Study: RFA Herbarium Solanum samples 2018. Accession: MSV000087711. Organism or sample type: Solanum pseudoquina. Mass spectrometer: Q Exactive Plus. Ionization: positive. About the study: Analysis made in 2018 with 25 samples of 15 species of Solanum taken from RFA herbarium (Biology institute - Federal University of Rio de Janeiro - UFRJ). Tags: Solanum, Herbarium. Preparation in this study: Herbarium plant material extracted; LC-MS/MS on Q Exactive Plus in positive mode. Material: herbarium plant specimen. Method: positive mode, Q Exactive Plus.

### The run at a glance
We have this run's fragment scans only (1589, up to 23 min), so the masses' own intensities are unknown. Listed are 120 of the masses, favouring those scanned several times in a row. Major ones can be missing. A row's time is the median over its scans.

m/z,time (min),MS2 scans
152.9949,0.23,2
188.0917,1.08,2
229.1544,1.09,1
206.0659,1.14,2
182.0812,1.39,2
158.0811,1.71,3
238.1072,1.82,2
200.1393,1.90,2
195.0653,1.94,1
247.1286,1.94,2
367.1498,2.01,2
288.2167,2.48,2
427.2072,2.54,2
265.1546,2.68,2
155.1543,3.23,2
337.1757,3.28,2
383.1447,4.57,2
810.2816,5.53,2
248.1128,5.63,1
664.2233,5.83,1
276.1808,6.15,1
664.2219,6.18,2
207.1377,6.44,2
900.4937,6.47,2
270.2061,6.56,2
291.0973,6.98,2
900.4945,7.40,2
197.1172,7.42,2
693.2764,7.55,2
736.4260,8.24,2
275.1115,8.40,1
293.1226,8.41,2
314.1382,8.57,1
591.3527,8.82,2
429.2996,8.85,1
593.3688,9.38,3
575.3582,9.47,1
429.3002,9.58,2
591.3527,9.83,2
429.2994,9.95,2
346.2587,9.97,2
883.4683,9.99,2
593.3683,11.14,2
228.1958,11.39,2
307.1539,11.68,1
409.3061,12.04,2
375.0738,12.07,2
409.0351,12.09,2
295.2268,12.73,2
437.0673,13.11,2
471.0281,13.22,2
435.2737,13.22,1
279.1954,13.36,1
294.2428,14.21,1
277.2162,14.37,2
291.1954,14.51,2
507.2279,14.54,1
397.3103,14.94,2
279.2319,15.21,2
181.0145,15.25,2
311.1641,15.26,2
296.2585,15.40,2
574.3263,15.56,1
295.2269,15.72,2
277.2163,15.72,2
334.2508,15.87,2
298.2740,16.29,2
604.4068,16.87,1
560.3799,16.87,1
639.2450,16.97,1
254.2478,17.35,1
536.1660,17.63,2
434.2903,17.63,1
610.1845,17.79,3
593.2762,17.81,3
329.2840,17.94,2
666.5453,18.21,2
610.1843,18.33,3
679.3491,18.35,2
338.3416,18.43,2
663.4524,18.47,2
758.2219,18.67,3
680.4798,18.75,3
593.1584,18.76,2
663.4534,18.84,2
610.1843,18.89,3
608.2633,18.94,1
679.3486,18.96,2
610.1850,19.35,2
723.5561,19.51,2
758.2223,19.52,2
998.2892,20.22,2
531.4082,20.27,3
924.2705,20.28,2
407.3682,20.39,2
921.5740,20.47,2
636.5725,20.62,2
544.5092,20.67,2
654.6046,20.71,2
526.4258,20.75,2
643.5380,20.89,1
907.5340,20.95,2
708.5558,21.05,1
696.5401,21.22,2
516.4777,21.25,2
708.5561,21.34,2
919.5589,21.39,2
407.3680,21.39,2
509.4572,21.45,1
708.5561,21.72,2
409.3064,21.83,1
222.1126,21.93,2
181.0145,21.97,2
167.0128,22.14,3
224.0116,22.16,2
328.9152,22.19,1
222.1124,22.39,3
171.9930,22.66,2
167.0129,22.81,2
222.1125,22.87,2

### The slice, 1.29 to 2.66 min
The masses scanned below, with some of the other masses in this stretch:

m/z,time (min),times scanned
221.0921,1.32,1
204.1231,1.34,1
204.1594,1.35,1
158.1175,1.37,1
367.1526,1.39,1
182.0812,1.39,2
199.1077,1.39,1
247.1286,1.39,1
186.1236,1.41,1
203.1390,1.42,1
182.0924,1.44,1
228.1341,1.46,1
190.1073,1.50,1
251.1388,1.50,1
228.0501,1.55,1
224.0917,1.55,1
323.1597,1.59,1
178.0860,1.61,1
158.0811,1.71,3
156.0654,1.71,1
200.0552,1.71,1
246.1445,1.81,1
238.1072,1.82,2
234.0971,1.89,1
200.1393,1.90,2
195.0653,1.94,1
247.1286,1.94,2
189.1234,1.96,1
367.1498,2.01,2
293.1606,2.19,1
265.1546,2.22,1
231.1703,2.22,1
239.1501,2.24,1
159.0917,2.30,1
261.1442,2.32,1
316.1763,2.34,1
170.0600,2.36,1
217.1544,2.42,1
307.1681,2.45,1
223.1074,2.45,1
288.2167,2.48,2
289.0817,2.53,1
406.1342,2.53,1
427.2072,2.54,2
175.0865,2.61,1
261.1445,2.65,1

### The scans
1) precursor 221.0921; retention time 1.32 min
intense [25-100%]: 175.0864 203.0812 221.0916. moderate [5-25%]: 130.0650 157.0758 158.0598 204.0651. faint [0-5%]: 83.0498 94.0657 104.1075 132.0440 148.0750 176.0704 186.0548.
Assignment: [M+H]+ of C11H12N2O3; best candidate, uncertain: Oxindolylalanine, NC(CC1C(=O)Nc2ccccc21)C(=O)O. Likely class: Indoles and derivatives.
Structure candidates for C11H12N2O3 [M+H]+, most likely first:
  Oxindolylalanine, NC(CC1C(=O)Nc2ccccc21)C(=O)O (0.63)
  O=C(O)C1CC2c3ccccc3NOC2N1 (0.04)
  2-(3-amino-2-oxo-3,4-dihydro-1H-quinolin-4-yl)acetic acid, NC1C(=O)Nc2ccccc2C1CC(=O)O (0.04)
  O=C(O)C1CC2(O)c3ccccc3NC2N1 (0.03)
  something else (0.26)
Peaks:
  130.0650 = C9H8N+
  157.0758 = C10H9N2+
  158.0598 = C10H8NO+
  175.0864 = C10H11N2O+
  203.0812 = C11H11N2O2+
  204.0651 = C11H10NO3+
  221.0916 = C11H13N2O3+ (precursor)

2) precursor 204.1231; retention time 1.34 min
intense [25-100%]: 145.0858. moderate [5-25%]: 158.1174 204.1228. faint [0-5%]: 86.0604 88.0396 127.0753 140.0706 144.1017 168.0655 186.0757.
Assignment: The ion is C9H18NO4+. Likely class: Carboxylic acids and derivatives.
Peaks:
  145.0858 = C7H13O3+
  158.1174 = C8H16NO2+
  204.1228 = C9H18NO4+ (precursor)

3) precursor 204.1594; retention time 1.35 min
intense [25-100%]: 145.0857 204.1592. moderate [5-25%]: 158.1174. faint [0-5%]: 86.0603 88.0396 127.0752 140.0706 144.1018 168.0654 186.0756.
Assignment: The ion is C10H22NO3+.
Peaks:
  145.0857 = C7H13O3+
  158.1174 = C8H16NO2+
  204.1592 = C10H22NO3+ (precursor)

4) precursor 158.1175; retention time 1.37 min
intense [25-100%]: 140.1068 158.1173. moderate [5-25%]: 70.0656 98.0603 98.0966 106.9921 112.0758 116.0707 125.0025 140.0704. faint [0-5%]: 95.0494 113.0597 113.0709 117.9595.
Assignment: The ion is C8H16NO2+.
Peaks:
  70.0656 = C4H8N+
  95.0494 = C6H7O+
  98.0603 = C5H8NO+
  98.0966 = C6H12N+
  112.0758 = C6H10NO+
  113.0597 = C6H9O2+
  116.0707 = C5H10NO2+
  140.1068 = C8H14NO+
  158.1173 = C8H16NO2+ (precursor)

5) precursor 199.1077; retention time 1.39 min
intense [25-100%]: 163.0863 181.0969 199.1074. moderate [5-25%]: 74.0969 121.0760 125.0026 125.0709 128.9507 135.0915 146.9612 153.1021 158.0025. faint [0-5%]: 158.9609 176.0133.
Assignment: C9H15N2O3+; most likely C9H14N2O3 as [M+H]+. No structure assigned. Likely class: Diazines.
Structure candidates for C9H14N2O3 [M+H]+, most likely first:
  2-Methyl-3-(2',3',4'-trihydroxybutyl)pyrazine, Cc1nccnc1CC(O)C(O)CO (0.26)
  4-(6-methylpyrazin-2-yl)butane-1,2,3-triol, Cc1cncc(CC(O)C(O)CO)n1 (0.22)
  something else (0.52)
Peaks:
  74.0969 = C4H12N+
  121.0760 = C7H9N2+
  125.0709 = C6H9N2O+
  135.0915 = C8H11N2+
  153.1021 = C8H13N2O+
  163.0863 = C9H11N2O+
  181.0969 = C9H13N2O2+
  199.1074 = C9H15N2O3+ (precursor)

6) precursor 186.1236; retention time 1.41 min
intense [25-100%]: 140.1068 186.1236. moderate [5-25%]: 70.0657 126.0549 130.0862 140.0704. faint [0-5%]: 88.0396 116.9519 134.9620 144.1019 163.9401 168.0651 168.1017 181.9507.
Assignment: C8H16N3O2+; most likely C8H15N3O2 as [M+H]+. No structure assigned.
Peaks:
  70.0657 = C4H8N+
  88.0396 = C3H6NO2+
  126.0549 = C6H8NO2+
  130.0862 = C6H12NO2+
  140.0704 = C7H10NO2+
  144.1019 = C7H14NO2+
  186.1236 = C8H16N3O2+ (precursor)

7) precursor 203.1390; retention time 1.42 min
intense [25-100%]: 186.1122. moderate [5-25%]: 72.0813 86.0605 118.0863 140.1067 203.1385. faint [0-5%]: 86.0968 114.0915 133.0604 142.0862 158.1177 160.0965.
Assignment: The ion is C9H19N2O3+. Likely class: Carboxylic acids and derivatives.
Peaks:
  72.0813 = C4H10N+
  86.0605 = C4H8NO+
  118.0863 = C5H12NO2+
  140.1067 = C8H14NO+
  186.1122 = C9H16NO3+
  203.1385 = C9H19N2O3+ (precursor)

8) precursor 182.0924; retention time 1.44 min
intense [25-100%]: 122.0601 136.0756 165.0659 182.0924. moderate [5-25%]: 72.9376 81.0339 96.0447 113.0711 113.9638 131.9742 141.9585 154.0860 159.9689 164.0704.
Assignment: C8H12N3O2+; most likely C8H11N3O2 as [M+H]+. No structure assigned.
Peaks:
  81.0339 = C5H5O+
  96.0447 = C5H6NO+
  113.0711 = C5H9N2O+
  122.0601 = C7H8NO+
  165.0659 = C8H9N2O2+
  182.0924 = C8H12N3O2+ (precursor)

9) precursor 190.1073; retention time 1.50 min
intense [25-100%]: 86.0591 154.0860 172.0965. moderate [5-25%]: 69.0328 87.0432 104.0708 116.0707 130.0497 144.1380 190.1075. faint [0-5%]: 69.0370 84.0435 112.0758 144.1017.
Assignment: The ion is C8H16NO4+.
Peaks:
  69.0328 = C4H5O+
  86.0591 = C4H8NO+
  87.0432 = C4H7O2+
  104.0708 = C4H10NO2+
  116.0707 = C5H10NO2+
  130.0497 = C5H8NO3+
  154.0860 = C8H12NO2+
  172.0965 = C8H14NO3+
  190.1075 = C8H16NO4+ (precursor)

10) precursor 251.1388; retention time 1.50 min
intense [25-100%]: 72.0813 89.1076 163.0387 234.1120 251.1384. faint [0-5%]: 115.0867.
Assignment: Caffeoyl putrescin, NCCCCNC(=O)C=Cc1ccc(O)c(O)c1; C13H18N2O3, [M+H]+. No standard was run. Likely class: Cinnamic acids and derivatives.
Structure candidates for C13H18N2O3 [M+H]+, most likely first:
  Caffeoyl putrescin, NCCCCNC(=O)C=Cc1ccc(O)c(O)c1 (0.99)
  something else (0.01)
Peaks:
  72.0813 = C4H10N+ (piece *CCCCN)
  89.1076 = C4H13N2+ (piece *NCCCCN)
  163.0387 = C9H7O3+ caffeoyl acylium
  234.1120 = C13H16NO3+
  251.1384 = C13H19N2O3+ (precursor)

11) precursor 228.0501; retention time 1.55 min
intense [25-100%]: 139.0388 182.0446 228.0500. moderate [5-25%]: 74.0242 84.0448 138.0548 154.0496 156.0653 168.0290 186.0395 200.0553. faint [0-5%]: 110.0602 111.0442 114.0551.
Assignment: C9H10NO6+; most likely C9H9NO6 as [M+H]+. No structure assigned.
Peaks:
  74.0242 = C2H4NO2+
  84.0448 = C4H6NO+
  110.0602 = C6H8NO+
  111.0442 = C6H7O2+
  114.0551 = C5H8NO2+
  138.0548 = C7H8NO2+
  139.0388 = C7H7O3+
  154.0496 = C7H8NO3+
  156.0653 = C7H10NO3+
  168.0290 = C7H6NO4+
  182.0446 = C8H8NO4+
  186.0395 = C7H8NO5+
  200.0553 = C8H10NO5+
  228.0500 = C9H10NO6+ (precursor)

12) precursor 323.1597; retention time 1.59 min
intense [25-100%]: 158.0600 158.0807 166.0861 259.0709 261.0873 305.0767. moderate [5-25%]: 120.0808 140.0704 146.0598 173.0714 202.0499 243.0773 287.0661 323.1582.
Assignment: Tentative composition C16H23N2O5+.
Peaks:
  120.0808 = C8H10N+
  140.0704 = C7H10NO2+
  146.0598 = C9H8NO+
  158.0600 = C10H8NO+
  158.0807 = C7H12NO3+
  166.0861 = C9H12NO2+
  173.0714 = C10H9N2O+
  243.0773 = C13H11N2O3+
  261.0873 = C13H13N2O4+
  323.1582 = C16H23N2O5+ (precursor)

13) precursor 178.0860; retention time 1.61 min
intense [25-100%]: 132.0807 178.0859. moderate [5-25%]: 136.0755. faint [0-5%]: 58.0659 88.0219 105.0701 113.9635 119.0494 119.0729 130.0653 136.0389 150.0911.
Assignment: The ion is C10H12NO2+.
Peaks:
  132.0807 = C9H10N+
  136.0755 = C8H10NO+
  178.0859 = C10H12NO2+ (precursor)

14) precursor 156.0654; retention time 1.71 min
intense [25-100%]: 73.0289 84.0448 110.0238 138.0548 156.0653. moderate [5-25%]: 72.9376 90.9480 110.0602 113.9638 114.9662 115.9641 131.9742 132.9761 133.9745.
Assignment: Tentative composition C7H10NO3+. This spectrum alone may not be enough to confirm it.
Peaks:
  73.0289 = C3H5O2+
  84.0448 = C4H6NO+
  110.0238 = C5H4NO2+
  110.0602 = C6H8NO+
  138.0548 = C7H8NO2+
  156.0653 = C7H10NO3+ (precursor)

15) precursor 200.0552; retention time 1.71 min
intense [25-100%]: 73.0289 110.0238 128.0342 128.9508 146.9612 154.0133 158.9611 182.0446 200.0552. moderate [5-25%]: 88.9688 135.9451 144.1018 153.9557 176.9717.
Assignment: C8H10NO5+; most likely C8H9NO5 as [M+H]+. No structure assigned.
Peaks:
  73.0289 = C3H5O2+
  110.0238 = C5H4NO2+
  128.0342 = C5H6NO3+
  154.0133 = C6H4NO4+
  182.0446 = C8H8NO4+
  200.0552 = C8H10NO5+ (precursor)

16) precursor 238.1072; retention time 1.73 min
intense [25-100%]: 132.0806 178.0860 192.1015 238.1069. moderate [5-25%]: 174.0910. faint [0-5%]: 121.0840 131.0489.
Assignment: C12H16NO4+; most likely C12H15NO4 as [M+H]+. No structure assigned. Likely class: Carboxylic acids and derivatives.
Structure candidates for C12H15NO4 [M+H]+, most likely first:
  2-(2-carboxyethylamino)-3-phenylpropanoic acid, O=C(O)CCNC(Cc1ccccc1)C(=O)O (in silico) (0.22)
  something else (0.78)
Peaks:
  132.0806 = C9H10N+
  174.0910 = C11H12NO+
  178.0860 = C10H12NO2+
  192.1015 = C11H14NO2+
  238.1069 = C12H16NO4+ (precursor)

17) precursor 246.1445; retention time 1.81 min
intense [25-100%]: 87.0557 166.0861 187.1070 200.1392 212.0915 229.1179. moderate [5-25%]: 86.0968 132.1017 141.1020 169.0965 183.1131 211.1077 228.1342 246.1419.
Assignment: C10H20N3O4+; most likely C10H19N3O4 as [M+H]+. No structure assigned. Likely class: Carboxylic acids and derivatives.
Peaks:
  86.0968 = C5H12N+
  87.0557 = C3H7N2O+
  132.1017 = C6H14NO2+
  141.1020 = C7H13N2O+
  166.0861 = C9H12NO2+
  169.0965 = C8H13N2O2+
  183.1131 = C9H15N2O2+
  187.1070 = C8H15N2O3+
  200.1392 = C9H18N3O2+
  211.1077 = C10H15N2O3+
  228.1342 = C10H18N3O3+
  229.1179 = C10H17N2O4+

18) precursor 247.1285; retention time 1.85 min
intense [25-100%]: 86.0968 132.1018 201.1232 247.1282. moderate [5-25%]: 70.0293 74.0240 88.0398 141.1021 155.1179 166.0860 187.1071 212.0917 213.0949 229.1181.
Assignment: C10H19N2O5+; most likely C10H18N2O5 as [M+H]+. No structure assigned.
Structure candidates for C10H18N2O5 [M+H]+, most likely first:
  beta-Aspartylleucine, CC(C)CC(NC(=O)CC(N)C(=O)O)C(=O)O (0.43)
  Asp-Ile, CCC(C)C(NC(=O)C(N)CC(=O)O)C(=O)O (0.03)
  something else (0.54)
Peaks:
  70.0293 = C3H4NO+
  74.0240 = C2H4NO2+
  86.0968 = C5H12N+
  88.0398 = C3H6NO2+
  132.1018 = C6H14NO2+
  141.1021 = C7H13N2O+
  155.1179 = C8H15N2O+
  166.0860 = C9H12NO2+
  187.1071 = C8H15N2O3+
  201.1232 = C9H17N2O3+
  212.0917 = C10H14NO4+
  229.1181 = C10H17N2O4+
  247.1282 = C10H19N2O5+ (precursor)

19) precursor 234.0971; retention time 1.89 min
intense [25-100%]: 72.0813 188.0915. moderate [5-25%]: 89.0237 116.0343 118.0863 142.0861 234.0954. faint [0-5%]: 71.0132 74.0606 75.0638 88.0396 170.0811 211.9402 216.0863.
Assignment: C9H16NO6+; most likely C9H15NO6 as [M+H]+. No structure assigned. Likely class: Carboxylic acids and derivatives.
Structure candidates for C9H15NO6 [M+H]+, most likely first:
  CC(C)C(NC(=O)CC(O)C(=O)O)C(=O)O (0.45)
  CC(C)C(NC(=O)C(O)CC(=O)O)C(=O)O (0.26)
  something else (0.29)
Peaks:
  72.0813 = C4H10N+
  88.0396 = C3H6NO2+
  89.0237 = C3H5O3+
  116.0343 = C4H6NO3+
  118.0863 = C5H12NO2+
  142.0861 = C7H12NO2+
  188.0915 = C8H14NO4+
  216.0863 = C9H14NO5+
  234.0954 = C9H16NO6+ (precursor)

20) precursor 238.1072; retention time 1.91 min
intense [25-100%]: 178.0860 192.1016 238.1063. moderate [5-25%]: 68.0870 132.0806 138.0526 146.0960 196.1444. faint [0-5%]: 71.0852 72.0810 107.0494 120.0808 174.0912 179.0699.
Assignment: C12H16NO4+; most likely C12H15NO4 as [M+H]+. No structure assigned. Likely class: Carboxylic acids and derivatives.
Structure candidates for C12H15NO4 [M+H]+, most likely first:
  2-(2-carboxyethylamino)-3-phenylpropanoic acid, O=C(O)CCNC(Cc1ccccc1)C(=O)O (in silico) (0.22)
  something else (0.78)
Peaks:
  132.0806 = C9H10N+
  146.0960 = C10H12N+
  174.0912 = C11H12NO+
  178.0860 = C10H12NO2+
  179.0699 = C10H11O3+
  192.1016 = C11H14NO2+
  238.1063 = C12H16NO4+ (precursor)

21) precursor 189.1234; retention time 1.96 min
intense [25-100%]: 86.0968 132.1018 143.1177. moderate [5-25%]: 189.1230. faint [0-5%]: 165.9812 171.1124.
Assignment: C8H17N2O3+; most likely C8H16N2O3 as [M+H]+. No structure assigned. Likely class: Carboxylic acids and derivatives.
Structure candidates for C8H16N2O3 [M+H]+, most likely first:
  Gly-Ile, CCC(C)C(NC(=O)CN)C(=O)O (0.15)
  Gly-Leu, CC(C)CC(NC(=O)CN)C(=O)O (0.12)
  something else (0.73)
Peaks:
  86.0968 = C5H12N+
  132.1018 = C6H14NO2+
  143.1177 = C7H15N2O+
  189.1230 = C8H17N2O3+ (precursor)

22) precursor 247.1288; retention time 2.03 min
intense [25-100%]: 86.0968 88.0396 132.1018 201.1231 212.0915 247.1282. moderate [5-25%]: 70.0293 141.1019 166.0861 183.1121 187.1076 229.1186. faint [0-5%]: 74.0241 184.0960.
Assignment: C10H19N2O5+; most likely C10H18N2O5 as [M+H]+. No structure assigned.
Structure candidates for C10H18N2O5 [M+H]+, most likely first:
  beta-Aspartylleucine, CC(C)CC(NC(=O)CC(N)C(=O)O)C(=O)O (0.43)
  Asp-Ile, CCC(C)C(NC(=O)C(N)CC(=O)O)C(=O)O (0.03)
  something else (0.54)
Peaks:
  70.0293 = C3H4NO+
  74.0241 = C2H4NO2+
  86.0968 = C5H12N+
  88.0396 = C3H6NO2+
  132.1018 = C6H14NO2+
  141.1019 = C7H13N2O+
  166.0861 = C9H12NO2+
  183.1121 = C9H15N2O2+
  184.0960 = C9H14NO3+
  187.1076 = C8H15N2O3+
  201.1231 = C9H17N2O3+
  212.0915 = C10H14NO4+
  229.1186 = C10H17N2O4+
  247.1282 = C10H19N2O5+ (precursor)

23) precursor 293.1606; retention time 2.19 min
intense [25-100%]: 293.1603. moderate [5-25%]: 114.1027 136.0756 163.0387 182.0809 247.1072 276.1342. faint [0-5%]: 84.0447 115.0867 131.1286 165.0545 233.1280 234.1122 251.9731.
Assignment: C14H21N4O3+; most likely C14H20N4O3 as [M+H]+. No structure assigned.
Structure candidates for C14H20N4O3 [M+H]+, most likely first:
  Caffeoylagmatine, NC(N)=NCCCCNC(=O)C=Cc1ccc(O)c(O)c1 (0.15)
  something else (0.85)
Peaks:
  84.0447 = C4H6NO+
  114.1027 = C5H12N3+
  115.0867 = C5H11N2O+
  131.1286 = C5H15N4+
  136.0756 = C8H10NO+
  163.0387 = C9H7O3+
  165.0545 = C9H9O3+
  182.0809 = C9H12NO3+
  233.1280 = C13H17N2O2+
  234.1122 = C13H16NO3+
  247.1072 = C13H15N2O3+
  276.1342 = C14H18N3O3+
  293.1603 = C14H21N4O3+ (precursor)

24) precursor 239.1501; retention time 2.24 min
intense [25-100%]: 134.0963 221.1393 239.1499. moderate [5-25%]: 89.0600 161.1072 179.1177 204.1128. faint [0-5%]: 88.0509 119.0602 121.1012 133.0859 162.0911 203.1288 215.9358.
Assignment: The ion is C11H19N4O2+.
Peaks:
  119.0602 = C7H7N2+
  121.1012 = C9H13+
  134.0963 = C9H12N+
  161.1072 = C10H13N2+
  162.0911 = C10H12NO+
  179.1177 = C10H15N2O+
  203.1288 = C11H15N4+
  204.1128 = C11H14N3O+
  239.1499 = C11H19N4O2+ (precursor)

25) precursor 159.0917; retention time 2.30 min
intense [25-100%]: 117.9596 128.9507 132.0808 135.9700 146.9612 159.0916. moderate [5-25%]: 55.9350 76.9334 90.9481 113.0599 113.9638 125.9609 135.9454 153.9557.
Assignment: The ion is C10H11N2+. Some main peaks are unassigned, so the spectrum may be mixed.

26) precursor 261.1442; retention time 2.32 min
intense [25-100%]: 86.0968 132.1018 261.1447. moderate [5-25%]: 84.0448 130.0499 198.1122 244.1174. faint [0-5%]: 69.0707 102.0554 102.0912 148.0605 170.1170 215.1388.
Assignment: [M+H]+, C11H20N2O5, CC(C)CC(N=C(O)CCC(N)C(=O)O)C(=O)O, gamma-Glutamylleucine [level 2] Stereochemistry is not determined. Belongs to Organic acids and derivatives > Carboxylic acids and derivatives.
Peaks:
  84.0448 = C4H6NO+
  86.0968 = C5H12N+
  102.0554 = C4H8NO2+
  130.0499 = C5H8NO3+
  132.1018 = C6H14NO2+
  170.1170 = C9H16NO2+
  198.1122 = C10H16NO3+
  244.1174 = C11H18NO5+
  261.1447 = C11H21N2O5+ (precursor)

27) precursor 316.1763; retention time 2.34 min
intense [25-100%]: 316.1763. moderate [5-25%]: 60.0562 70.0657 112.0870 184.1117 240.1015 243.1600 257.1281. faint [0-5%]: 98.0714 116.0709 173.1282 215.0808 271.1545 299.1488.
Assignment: Losses from the precursor: CH3NO to 271.1545. Small ions: 116.0709 C5H10NO2+, 112.0870 C5H10N3+, 98.0714 C4H8N3+.

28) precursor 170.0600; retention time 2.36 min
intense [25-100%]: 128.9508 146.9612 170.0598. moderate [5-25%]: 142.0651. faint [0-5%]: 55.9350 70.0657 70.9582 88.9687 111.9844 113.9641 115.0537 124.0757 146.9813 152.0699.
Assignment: The ion is C11H8NO+. Possibly formed in the source. Some main peaks are unassigned, so the spectrum may be mixed.

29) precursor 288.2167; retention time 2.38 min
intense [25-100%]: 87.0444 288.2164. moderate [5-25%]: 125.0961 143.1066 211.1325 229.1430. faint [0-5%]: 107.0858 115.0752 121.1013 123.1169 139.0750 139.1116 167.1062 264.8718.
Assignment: The ion is C15H30NO4+. Likely class: Organonitrogen compounds.
Peaks:
  87.0444 = C4H7O2+
  107.0858 = C8H11+
  121.1013 = C9H13+
  123.1169 = C9H15+
  125.0961 = C8H13O+
  139.0750 = C8H11O2+
  143.1066 = C8H15O2+
  211.1325 = C12H19O3+
  229.1430 = C12H21O4+
  288.2164 = C15H30NO4+ (precursor)

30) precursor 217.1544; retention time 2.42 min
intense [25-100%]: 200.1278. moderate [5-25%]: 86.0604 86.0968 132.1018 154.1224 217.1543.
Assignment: C10H21N2O3+; most likely C10H20N2O3 as [M+H]+. No structure assigned. Likely class: Carboxylic acids and derivatives.
Structure candidates for C10H20N2O3 [M+H]+, most likely first:
  2-(4-aminobutanoylamino)-4-methylpentanoic acid, CC(C)CC(NC(=O)CCCN)C(=O)O (0.33)
  2-(4-aminobutanoylamino)-3-methylpentanoic acid, CCC(C)C(NC(=O)CCCN)C(=O)O (in silico) (0.03)
  something else (0.64)
Peaks:
  86.0604 = C4H8NO+
  86.0968 = C5H12N+
  132.1018 = C6H14NO2+
  154.1224 = C9H16NO+
  200.1278 = C10H18NO3+
  217.1543 = C10H21N2O3+ (precursor)

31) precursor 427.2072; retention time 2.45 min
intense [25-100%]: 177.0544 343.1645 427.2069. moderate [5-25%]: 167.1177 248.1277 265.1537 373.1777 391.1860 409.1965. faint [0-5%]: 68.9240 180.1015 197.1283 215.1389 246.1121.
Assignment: C20H31N2O8+; most likely C20H30N2O8 as [M+H]+. No structure assigned.
Structure candidates for C20H30N2O8 [M+H]+, most likely first:
  COc1cc(C=CC(=O)NCCCCNCC(=O)C(O)C(O)C(O)CO)ccc1O (in silico) (0.22)
  something else (0.78)
Peaks:
  167.1177 = C9H15N2O+
  177.0544 = C10H9O3+
  197.1283 = C10H17N2O2+
  246.1121 = C14H16NO3+
  248.1277 = C14H18NO3+
  343.1645 = C19H23N2O4+
  391.1860 = C20H27N2O6+
  409.1965 = C20H29N2O7+
  427.2069 = C20H31N2O8+ (precursor)

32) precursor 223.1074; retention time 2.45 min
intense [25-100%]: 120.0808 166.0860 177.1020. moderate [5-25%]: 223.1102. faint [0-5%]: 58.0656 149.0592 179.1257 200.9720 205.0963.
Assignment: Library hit: Glycyl-L-phenylalanine; C11H14N2O3; [M+H]+; NCC(=O)NC(Cc1ccccc1)C(=O)O. Class: Organic acids and derivatives / Carboxylic acids and derivatives.
Peaks:
  58.0656 = C3H8N+
  120.0808 = C8H10N+ phenylalanine immonium
  149.0592 = C9H9O2+ (piece *C(Cc1ccccc1)C(=O)O)
  166.0860 = C9H12NO2+ (piece *NC(Cc1ccccc1)C(=O)O)
  177.1020 = C10H13N2O+
  205.0963 = C11H13N2O2+
  223.1102 = C11H15N2O3+ (precursor)

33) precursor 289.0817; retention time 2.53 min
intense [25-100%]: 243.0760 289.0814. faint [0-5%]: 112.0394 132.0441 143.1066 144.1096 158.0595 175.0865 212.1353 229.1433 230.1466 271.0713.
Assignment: C14H13N2O5+; most likely C14H12N2O5 as [M+H]+. No structure assigned.
Peaks:
  243.0760 = C13H11N2O3+
  289.0814 = C14H13N2O5+ (precursor)

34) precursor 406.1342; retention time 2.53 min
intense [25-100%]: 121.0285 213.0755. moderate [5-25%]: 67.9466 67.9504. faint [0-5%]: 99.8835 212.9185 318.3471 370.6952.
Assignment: Tentative composition C16H24NO11+.
Peaks:
  121.0285 = C7H5O2+
  213.0755 = C10H13O5+

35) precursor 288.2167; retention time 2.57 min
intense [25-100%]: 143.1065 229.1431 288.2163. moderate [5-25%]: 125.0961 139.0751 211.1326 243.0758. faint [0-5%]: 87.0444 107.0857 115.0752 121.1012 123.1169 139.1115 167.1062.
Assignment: C15H30NO4+; most likely C15H30NO4 as [M]+. No structure assigned. Likely class: Organonitrogen compounds.
Peaks:
  87.0444 = C4H7O2+
  107.0857 = C8H11+
  115.0752 = C6H11O2+
  121.1012 = C9H13+
  123.1169 = C9H15+
  125.0961 = C8H13O+
  139.0751 = C8H11O2+
  139.1115 = C9H15O+
  143.1065 = C8H15O2+
  211.1326 = C12H19O3+
  229.1431 = C12H21O4+
  288.2163 = C15H30NO4+ (precursor)

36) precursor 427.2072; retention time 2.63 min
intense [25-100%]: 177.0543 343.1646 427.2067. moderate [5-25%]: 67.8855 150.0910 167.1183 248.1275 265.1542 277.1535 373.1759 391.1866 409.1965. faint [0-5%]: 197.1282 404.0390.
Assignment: C20H31N2O8+; most likely C20H30N2O8 as [M+H]+. No structure assigned.
Structure candidates for C20H30N2O8 [M+H]+, most likely first:
  COc1cc(C=CC(=O)NCCCCNCC(=O)C(O)C(O)C(O)CO)ccc1O (in silico) (0.22)
  something else (0.78)
Peaks:
  150.0910 = C9H12NO+
  167.1183 = C9H15N2O+
  177.0543 = C10H9O3+
  197.1282 = C10H17N2O2+
  248.1275 = C14H18NO3+
  265.1542 = C14H21N2O3+
  343.1646 = C19H23N2O4+
  373.1759 = C20H25N2O5+
  391.1866 = C20H27N2O6+
  409.1965 = C20H29N2O7+
  427.2067 = C20H31N2O8+ (precursor)

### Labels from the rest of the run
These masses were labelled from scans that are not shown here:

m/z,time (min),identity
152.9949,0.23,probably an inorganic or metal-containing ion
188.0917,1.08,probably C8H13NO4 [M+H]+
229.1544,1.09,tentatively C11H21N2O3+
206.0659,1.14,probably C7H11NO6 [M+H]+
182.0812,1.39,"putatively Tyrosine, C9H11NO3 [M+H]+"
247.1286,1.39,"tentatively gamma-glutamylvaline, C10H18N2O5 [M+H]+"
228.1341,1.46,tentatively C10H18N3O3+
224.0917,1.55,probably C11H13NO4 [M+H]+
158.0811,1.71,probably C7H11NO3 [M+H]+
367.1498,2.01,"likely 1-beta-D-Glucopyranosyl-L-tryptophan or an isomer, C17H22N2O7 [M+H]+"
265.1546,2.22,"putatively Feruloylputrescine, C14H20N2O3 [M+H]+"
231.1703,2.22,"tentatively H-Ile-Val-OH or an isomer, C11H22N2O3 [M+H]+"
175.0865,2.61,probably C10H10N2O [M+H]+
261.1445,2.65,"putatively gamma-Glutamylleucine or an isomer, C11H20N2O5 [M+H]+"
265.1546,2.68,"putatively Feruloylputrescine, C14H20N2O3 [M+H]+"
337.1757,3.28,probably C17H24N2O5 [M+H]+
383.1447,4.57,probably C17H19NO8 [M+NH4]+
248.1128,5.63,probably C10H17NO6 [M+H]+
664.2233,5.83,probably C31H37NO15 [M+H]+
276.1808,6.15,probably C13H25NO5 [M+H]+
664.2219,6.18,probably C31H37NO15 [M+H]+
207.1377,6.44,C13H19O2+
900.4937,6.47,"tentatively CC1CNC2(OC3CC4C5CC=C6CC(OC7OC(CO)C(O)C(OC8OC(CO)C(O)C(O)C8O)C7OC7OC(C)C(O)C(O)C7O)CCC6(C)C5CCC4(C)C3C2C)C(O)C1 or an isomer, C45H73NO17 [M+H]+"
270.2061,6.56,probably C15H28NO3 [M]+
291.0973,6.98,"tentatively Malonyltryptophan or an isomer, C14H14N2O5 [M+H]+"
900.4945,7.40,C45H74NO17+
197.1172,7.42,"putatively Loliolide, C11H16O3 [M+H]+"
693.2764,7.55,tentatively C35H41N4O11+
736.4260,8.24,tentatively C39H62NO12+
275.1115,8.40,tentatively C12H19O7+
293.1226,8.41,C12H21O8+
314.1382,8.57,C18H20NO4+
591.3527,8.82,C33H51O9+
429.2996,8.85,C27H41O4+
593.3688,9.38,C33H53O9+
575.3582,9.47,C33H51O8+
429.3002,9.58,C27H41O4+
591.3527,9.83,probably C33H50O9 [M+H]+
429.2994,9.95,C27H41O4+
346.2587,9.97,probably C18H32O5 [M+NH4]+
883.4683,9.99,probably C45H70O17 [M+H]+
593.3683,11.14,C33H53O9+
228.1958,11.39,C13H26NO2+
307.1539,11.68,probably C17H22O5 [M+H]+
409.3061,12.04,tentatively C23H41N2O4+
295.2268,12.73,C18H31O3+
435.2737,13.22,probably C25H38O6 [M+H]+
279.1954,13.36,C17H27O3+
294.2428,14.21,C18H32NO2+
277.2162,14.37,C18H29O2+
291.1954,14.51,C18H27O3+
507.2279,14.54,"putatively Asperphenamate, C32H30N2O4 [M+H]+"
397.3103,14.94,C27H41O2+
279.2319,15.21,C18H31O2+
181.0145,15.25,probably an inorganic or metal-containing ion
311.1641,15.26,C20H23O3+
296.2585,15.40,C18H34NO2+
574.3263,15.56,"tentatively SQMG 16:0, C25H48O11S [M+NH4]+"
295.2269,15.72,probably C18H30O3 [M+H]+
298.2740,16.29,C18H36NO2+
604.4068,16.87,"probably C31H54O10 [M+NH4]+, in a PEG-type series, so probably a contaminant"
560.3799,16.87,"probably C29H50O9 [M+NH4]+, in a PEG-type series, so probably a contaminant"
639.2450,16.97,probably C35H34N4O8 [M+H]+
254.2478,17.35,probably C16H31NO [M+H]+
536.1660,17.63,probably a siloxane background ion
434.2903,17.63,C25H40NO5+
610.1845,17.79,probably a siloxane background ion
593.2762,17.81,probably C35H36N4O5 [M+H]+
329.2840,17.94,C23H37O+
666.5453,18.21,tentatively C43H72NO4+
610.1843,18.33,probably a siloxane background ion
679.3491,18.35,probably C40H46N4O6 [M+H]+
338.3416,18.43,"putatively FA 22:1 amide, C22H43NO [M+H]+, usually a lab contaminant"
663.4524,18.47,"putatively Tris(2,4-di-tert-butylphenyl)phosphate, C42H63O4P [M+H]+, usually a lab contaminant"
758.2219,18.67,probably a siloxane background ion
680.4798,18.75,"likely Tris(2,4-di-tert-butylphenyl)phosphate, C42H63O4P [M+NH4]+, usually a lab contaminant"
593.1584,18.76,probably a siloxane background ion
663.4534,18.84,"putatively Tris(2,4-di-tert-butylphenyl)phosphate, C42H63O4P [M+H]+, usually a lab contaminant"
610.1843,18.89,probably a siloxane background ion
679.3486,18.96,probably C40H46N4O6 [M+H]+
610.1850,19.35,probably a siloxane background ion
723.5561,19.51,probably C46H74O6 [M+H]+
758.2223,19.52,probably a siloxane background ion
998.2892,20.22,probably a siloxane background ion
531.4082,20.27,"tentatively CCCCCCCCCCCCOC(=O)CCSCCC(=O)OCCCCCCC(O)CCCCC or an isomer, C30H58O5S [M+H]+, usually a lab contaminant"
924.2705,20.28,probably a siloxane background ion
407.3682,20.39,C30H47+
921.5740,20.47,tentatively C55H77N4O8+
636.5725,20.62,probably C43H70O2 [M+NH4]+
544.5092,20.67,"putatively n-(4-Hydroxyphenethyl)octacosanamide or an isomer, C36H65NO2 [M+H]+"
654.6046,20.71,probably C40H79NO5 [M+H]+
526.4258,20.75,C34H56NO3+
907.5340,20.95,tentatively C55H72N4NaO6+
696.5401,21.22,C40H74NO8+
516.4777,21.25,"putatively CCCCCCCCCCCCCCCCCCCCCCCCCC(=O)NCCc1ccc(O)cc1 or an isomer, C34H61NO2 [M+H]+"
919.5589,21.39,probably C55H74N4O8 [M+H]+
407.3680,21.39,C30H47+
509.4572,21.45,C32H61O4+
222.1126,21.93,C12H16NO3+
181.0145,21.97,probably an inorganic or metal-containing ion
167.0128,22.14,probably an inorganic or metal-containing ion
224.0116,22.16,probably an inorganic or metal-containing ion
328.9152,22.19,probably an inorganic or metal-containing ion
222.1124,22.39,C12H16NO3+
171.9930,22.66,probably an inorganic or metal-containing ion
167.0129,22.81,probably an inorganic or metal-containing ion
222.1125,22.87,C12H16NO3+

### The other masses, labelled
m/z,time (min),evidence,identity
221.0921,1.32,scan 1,"tentatively Oxindolylalanine, C11H12N2O3 [M+H]+"
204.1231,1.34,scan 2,C9H18NO4+
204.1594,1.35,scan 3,C10H22NO3+
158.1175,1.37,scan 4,C8H16NO2+
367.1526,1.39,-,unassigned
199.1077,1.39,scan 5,probably C9H14N2O3 [M+H]+
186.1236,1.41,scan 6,probably C8H15N3O2 [M+H]+
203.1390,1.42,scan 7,C9H19N2O3+
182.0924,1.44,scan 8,probably C8H11N3O2 [M+H]+
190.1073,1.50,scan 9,C8H16NO4+
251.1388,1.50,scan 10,"Caffeoyl putrescin, C13H18N2O3 [M+H]+"
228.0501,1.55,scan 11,probably C9H9NO6 [M+H]+
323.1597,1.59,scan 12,tentatively C16H23N2O5+
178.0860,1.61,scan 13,C10H12NO2+
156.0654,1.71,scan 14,tentatively C7H10NO3+
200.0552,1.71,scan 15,probably C8H9NO5 [M+H]+
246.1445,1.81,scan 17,probably C10H19N3O4 [M+H]+
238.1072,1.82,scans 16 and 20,probably C12H15NO4 [M+H]+
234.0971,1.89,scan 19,probably C9H15NO6 [M+H]+
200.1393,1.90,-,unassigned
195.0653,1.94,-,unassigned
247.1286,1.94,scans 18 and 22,probably C10H18N2O5 [M+H]+
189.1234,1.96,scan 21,probably C8H16N2O3 [M+H]+
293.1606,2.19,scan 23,probably C14H20N4O3 [M+H]+
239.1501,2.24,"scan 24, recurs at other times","C11H19N4O2+ (perhaps background, or a peak's tail)"
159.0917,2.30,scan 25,probably C10H11N2+ (the spectrum may be mixed)
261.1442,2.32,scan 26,"putatively gamma-Glutamylleucine or an isomer, C11H20N2O5 [M+H]+"
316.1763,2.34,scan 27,unassigned
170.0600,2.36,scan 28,probably C11H8NO+ (the spectrum may be mixed)
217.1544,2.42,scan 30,probably C10H20N2O3 [M+H]+
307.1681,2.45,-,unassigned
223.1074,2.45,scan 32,"putatively Glycyl-L-phenylalanine, C11H14N2O3 [M+H]+"
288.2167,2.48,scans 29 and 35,probably C15H30NO4 [M]+
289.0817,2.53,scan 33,probably C14H12N2O5 [M+H]+
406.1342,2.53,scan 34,tentatively C16H24NO11+
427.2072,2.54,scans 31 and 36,probably C20H30N2O8 [M+H]+
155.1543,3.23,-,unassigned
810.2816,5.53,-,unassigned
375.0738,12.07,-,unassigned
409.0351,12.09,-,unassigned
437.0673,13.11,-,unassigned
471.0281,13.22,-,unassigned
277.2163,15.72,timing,probably [M+H-H2O]+ of the molecule that gives 295.2269 (C18H30O3)
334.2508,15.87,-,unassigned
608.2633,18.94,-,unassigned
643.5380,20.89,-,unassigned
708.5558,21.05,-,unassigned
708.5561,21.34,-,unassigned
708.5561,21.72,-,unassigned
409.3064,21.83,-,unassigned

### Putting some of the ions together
- At 15.72 min, 2 masses probably come from one molecule, C18H30O3: 295.2269 [M+H]+ and 277.2163 [M+H-H2O]+.